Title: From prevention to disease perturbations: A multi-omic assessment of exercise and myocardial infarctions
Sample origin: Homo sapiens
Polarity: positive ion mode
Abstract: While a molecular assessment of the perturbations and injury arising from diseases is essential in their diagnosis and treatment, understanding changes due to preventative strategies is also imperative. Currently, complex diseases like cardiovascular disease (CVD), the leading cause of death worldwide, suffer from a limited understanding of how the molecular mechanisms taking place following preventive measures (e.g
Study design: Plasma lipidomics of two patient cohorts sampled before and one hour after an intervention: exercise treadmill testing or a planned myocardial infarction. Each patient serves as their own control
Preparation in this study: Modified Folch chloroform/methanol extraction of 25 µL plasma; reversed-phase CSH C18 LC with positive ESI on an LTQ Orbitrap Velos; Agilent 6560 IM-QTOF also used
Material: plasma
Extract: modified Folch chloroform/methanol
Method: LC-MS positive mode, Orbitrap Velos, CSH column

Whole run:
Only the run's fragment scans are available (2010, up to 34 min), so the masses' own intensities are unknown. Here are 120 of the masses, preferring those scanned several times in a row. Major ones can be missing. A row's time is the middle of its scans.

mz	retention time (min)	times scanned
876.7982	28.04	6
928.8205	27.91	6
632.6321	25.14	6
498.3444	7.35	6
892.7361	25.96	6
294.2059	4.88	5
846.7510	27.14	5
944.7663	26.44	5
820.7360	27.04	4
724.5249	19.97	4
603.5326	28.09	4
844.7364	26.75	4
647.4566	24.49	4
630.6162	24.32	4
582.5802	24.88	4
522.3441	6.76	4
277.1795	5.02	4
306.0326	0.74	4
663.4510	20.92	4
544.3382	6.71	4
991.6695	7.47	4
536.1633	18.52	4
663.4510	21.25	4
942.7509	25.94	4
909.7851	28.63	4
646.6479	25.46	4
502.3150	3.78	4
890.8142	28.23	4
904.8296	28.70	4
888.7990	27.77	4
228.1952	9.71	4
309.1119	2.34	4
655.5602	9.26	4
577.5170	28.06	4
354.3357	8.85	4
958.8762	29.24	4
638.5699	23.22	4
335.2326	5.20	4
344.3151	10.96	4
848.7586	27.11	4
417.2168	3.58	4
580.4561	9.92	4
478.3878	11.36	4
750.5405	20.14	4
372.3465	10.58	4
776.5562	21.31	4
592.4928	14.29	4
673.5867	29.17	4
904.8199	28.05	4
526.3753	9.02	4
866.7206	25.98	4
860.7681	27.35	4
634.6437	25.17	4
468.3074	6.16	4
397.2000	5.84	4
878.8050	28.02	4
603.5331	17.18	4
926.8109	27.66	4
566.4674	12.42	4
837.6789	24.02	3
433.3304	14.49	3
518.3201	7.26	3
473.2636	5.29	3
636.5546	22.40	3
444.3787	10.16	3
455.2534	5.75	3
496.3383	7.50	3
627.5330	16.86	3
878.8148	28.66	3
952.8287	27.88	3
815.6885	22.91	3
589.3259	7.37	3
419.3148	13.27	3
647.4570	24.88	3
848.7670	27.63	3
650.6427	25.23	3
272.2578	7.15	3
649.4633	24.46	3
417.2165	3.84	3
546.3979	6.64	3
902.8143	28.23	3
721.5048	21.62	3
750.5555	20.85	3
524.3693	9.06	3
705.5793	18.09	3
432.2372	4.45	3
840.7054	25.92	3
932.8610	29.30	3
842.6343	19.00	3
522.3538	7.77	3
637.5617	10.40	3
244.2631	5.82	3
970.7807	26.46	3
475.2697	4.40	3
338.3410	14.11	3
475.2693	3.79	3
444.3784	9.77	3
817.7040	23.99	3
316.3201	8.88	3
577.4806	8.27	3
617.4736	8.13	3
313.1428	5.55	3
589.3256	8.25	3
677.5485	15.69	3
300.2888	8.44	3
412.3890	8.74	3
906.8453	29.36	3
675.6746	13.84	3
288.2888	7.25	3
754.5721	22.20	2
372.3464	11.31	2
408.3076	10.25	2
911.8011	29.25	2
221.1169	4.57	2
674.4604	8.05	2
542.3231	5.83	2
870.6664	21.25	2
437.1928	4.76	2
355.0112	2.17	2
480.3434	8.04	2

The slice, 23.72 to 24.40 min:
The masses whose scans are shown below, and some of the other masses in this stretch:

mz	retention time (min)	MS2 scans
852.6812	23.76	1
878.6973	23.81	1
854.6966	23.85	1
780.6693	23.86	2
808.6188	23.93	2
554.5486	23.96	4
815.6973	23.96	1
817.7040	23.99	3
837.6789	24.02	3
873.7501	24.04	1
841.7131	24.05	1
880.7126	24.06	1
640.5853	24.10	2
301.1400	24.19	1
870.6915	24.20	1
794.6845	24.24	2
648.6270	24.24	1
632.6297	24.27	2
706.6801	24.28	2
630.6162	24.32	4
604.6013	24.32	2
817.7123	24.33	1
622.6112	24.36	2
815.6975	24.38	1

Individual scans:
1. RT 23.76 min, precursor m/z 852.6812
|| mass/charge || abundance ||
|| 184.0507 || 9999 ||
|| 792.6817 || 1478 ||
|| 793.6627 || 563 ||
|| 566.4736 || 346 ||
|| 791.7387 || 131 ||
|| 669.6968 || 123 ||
Tentative composition C50H95NO7P+. A better scan would help confirm this.
Annotated peaks: 184.0507: C12H8O2+•

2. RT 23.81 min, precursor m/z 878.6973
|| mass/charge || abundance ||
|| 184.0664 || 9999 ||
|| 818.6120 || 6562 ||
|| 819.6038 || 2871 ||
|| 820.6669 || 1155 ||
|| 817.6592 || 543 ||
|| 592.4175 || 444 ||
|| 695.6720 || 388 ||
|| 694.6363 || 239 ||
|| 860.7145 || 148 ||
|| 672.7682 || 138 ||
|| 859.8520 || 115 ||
Tentative composition C52H97NO7P+.

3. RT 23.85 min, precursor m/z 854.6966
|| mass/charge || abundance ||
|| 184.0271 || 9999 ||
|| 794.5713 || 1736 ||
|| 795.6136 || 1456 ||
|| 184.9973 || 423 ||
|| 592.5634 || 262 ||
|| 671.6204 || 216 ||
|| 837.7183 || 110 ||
Tentative composition C50H97NO7P+.

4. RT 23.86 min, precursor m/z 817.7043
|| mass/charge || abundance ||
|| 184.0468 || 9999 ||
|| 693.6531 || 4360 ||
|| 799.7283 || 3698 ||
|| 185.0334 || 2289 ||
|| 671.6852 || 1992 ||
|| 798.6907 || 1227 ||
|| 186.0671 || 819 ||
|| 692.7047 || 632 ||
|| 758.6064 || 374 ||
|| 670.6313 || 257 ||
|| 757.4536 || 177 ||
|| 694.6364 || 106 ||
Tentative composition C47H96N2O6P+. What was isolated is the M+2 isotope of that ion.

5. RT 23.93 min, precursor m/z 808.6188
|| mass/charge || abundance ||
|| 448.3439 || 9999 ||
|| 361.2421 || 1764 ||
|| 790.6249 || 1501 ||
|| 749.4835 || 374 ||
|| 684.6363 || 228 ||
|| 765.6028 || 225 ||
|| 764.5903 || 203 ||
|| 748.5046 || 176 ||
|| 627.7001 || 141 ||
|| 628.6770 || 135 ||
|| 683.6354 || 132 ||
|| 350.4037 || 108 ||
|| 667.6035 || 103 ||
Ion formula C47H87NO7P+; adduct and structure open. A better scan would help confirm this.

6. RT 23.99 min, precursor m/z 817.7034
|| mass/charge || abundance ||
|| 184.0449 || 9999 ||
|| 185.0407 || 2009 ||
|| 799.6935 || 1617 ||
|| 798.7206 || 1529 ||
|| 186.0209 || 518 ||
Tentative composition C47H96N2O6P+. What was isolated is the M+2 isotope of that ion.

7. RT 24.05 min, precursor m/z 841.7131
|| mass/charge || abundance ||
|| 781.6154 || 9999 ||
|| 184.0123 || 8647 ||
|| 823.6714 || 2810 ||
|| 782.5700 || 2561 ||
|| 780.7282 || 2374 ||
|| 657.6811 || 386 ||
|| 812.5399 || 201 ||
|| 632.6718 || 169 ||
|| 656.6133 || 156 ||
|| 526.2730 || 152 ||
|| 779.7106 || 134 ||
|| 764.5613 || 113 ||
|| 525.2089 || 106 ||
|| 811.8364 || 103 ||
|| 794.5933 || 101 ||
Ion formula C49H98N2O6P+; adduct and structure open. A better scan would help confirm this. Much of the strong signal is not assigned to this ion.

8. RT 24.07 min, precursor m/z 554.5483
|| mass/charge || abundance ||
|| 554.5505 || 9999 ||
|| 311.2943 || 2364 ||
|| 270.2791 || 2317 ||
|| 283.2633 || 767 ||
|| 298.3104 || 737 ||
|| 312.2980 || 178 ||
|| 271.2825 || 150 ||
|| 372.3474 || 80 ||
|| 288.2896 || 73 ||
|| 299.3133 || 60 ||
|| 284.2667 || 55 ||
Tentative composition C35H72NO3+. A better scan would help confirm this.
Annotated peaks: 270.2791: C17H36NO+ | 283.2633: C18H35O2+ | 298.3104: C19H40NO+ | 311.2943: C20H39O2+ | 554.5505: precursor

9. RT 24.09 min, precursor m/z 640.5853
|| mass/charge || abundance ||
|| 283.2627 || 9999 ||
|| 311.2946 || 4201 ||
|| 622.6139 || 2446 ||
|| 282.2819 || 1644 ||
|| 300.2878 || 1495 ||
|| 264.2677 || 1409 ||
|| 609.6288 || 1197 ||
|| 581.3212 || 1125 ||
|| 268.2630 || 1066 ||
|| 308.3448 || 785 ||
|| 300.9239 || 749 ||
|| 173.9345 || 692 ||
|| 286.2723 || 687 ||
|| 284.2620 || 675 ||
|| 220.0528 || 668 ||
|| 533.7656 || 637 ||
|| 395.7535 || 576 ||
Tentative composition C39H78NO5+.
Annotated peaks: 264.2677: C18H34N+ | 268.2630: C17H34NO+ | 283.2627: C18H35O2+ | 311.2946: C20H39O2+

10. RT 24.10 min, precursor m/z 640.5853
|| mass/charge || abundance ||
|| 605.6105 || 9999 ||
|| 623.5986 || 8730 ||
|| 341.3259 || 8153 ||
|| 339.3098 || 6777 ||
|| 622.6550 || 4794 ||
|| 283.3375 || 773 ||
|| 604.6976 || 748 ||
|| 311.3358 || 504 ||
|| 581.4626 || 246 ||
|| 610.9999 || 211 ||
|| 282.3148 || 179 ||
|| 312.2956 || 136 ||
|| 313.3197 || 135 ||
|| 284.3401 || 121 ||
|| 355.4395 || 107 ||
Tentative composition C39H78NO5+. Much of the strong signal is not assigned to this ion.

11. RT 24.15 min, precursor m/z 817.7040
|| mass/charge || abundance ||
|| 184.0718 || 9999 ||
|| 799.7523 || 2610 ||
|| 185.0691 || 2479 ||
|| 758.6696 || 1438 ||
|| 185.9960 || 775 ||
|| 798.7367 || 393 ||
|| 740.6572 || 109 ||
Tentative composition C47H96N2O6P+. What was isolated is the M+2 isotope of that ion.

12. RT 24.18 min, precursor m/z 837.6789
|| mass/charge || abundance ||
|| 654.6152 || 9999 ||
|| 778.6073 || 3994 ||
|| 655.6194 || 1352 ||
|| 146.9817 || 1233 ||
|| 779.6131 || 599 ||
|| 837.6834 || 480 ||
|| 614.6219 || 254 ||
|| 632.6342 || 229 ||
Probably SM 42:1;O2, C47H95N2O6P, as [M+Na]+.
Annotated peaks: 146.9817: C2H5NaO4P+ | 778.6073: C44H86NNaO6P+ | 837.6834: precursor

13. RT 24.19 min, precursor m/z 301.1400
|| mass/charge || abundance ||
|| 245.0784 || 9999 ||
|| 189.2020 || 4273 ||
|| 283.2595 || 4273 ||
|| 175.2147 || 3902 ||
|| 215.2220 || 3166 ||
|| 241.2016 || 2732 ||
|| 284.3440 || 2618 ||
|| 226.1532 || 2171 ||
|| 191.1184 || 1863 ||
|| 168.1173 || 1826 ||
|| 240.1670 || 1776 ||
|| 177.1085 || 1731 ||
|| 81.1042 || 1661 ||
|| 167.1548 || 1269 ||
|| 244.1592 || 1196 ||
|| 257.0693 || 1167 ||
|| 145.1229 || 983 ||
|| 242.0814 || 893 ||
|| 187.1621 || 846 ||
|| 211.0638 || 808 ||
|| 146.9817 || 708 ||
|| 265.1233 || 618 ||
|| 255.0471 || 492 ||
Tentative composition C16H22NaO4+.

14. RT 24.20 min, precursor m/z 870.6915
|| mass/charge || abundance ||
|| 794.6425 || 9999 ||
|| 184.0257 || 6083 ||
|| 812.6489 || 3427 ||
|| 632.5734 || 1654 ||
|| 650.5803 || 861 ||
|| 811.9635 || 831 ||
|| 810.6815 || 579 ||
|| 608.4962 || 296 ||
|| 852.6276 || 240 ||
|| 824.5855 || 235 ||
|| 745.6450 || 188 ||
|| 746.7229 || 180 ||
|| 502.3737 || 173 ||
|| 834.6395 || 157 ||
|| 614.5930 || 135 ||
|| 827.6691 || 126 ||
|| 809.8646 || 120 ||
Likely formula C50H96NO8P ([M+H]+, ion C50H97NO8P+). Class: Glycerophospholipids. A better scan would help confirm this.
Annotated peaks: 632.5734: C37H79NO4P+ | 794.6425: C47H89NO6P+ | 812.6489: C47H91NO7P+

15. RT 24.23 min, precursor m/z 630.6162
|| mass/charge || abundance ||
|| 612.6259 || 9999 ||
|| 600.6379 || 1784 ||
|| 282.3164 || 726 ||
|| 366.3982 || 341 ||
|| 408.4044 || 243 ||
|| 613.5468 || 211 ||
Ion formula C42H80NO2+; adduct and structure open. A better scan would help confirm this. Much of the strong signal is not assigned to this ion.

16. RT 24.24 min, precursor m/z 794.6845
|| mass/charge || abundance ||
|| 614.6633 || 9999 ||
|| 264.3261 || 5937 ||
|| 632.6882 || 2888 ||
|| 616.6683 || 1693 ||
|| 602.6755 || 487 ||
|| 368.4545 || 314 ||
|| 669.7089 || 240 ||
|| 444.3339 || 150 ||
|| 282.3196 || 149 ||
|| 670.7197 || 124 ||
Ion formula C48H92NO7+; adduct and structure open. A better scan would help confirm this.

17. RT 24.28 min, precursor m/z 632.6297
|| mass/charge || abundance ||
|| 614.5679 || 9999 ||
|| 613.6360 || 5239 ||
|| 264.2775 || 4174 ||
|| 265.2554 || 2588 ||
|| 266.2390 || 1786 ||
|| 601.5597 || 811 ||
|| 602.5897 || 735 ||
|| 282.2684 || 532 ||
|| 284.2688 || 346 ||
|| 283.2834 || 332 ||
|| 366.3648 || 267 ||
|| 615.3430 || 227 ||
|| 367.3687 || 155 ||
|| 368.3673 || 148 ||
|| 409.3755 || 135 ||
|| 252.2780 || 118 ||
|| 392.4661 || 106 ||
Ion formula C42H82NO2+; adduct and structure open. A better scan would help confirm this. Much of the strong signal is not assigned to this ion.

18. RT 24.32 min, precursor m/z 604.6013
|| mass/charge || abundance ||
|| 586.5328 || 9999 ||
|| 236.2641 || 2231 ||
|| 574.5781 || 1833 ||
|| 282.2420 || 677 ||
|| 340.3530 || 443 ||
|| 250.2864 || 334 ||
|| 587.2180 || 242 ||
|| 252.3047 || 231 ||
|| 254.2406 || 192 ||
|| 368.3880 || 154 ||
Tentative composition C40H78NO2+. A better scan would help confirm this. Much of the strong signal is not assigned to this ion.

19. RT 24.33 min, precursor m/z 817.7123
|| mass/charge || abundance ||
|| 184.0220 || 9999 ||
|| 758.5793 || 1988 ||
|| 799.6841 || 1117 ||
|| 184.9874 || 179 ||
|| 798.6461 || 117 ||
Tentative composition C47H98N2O6P+. A better scan would help confirm this. Much of the strong signal is not assigned to this ion.

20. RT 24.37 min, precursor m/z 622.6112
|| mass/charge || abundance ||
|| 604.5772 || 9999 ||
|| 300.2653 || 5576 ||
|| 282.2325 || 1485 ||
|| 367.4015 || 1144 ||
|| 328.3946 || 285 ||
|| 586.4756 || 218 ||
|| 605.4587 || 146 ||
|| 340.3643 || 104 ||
Tentative composition C40H80NO3+.

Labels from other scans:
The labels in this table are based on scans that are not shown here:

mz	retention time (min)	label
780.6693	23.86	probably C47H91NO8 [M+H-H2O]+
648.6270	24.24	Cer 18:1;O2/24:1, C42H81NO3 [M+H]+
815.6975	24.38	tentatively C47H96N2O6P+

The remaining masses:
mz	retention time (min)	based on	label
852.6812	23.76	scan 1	tentatively C50H95NO7P+
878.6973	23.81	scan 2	tentatively C52H97NO7P+
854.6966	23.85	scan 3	tentatively C50H97NO7P+
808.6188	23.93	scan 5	probably C47H87NO7P+
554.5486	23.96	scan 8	tentatively C35H72NO3+
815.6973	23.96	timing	probably [M+H]+ of the molecule that gives 837.6789 (likely SM 42:1;O2)
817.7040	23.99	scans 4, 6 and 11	perhaps an isotope peak of C47H96N2O6P+
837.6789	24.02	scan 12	likely SM 42:1;O2, C47H95N2O6P [M+Na]+
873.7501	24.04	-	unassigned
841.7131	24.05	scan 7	probably C49H98N2O6P+ (the spectrum may be mixed)
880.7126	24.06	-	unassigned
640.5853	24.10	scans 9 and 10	tentatively C39H78NO5+
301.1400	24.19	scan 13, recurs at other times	tentatively C16H22NaO4+ (perhaps background, or a peak's tail)
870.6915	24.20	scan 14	probably C50H96NO8P [M+H]+
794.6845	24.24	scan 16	probably C48H92NO7+
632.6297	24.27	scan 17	probably C42H82NO2+ (the spectrum may be mixed)
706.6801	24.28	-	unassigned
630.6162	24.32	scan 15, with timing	probably [M+H-H2O]+ of the molecule that gives 648.6270 (Cer 18:1;O2/24:1)
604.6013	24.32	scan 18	tentatively C40H78NO2+ (the spectrum may be mixed)
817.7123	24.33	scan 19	tentatively C47H98N2O6P+ (the spectrum may be mixed)
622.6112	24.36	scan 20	tentatively C40H80NO3+

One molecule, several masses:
- At 24.02 min, 2 masses probably come from one molecule, likely SM 42:1;O2 (C47H95N2O6P): 837.6789 [M+Na]+ and 815.6973 [M+H]+.
- At 24.24 min, 2 masses probably come from one molecule, Cer 18:1;O2/24:1 (C42H81NO3): 648.6270 [M+H]+ and 630.6162 [M+H-H2O]+.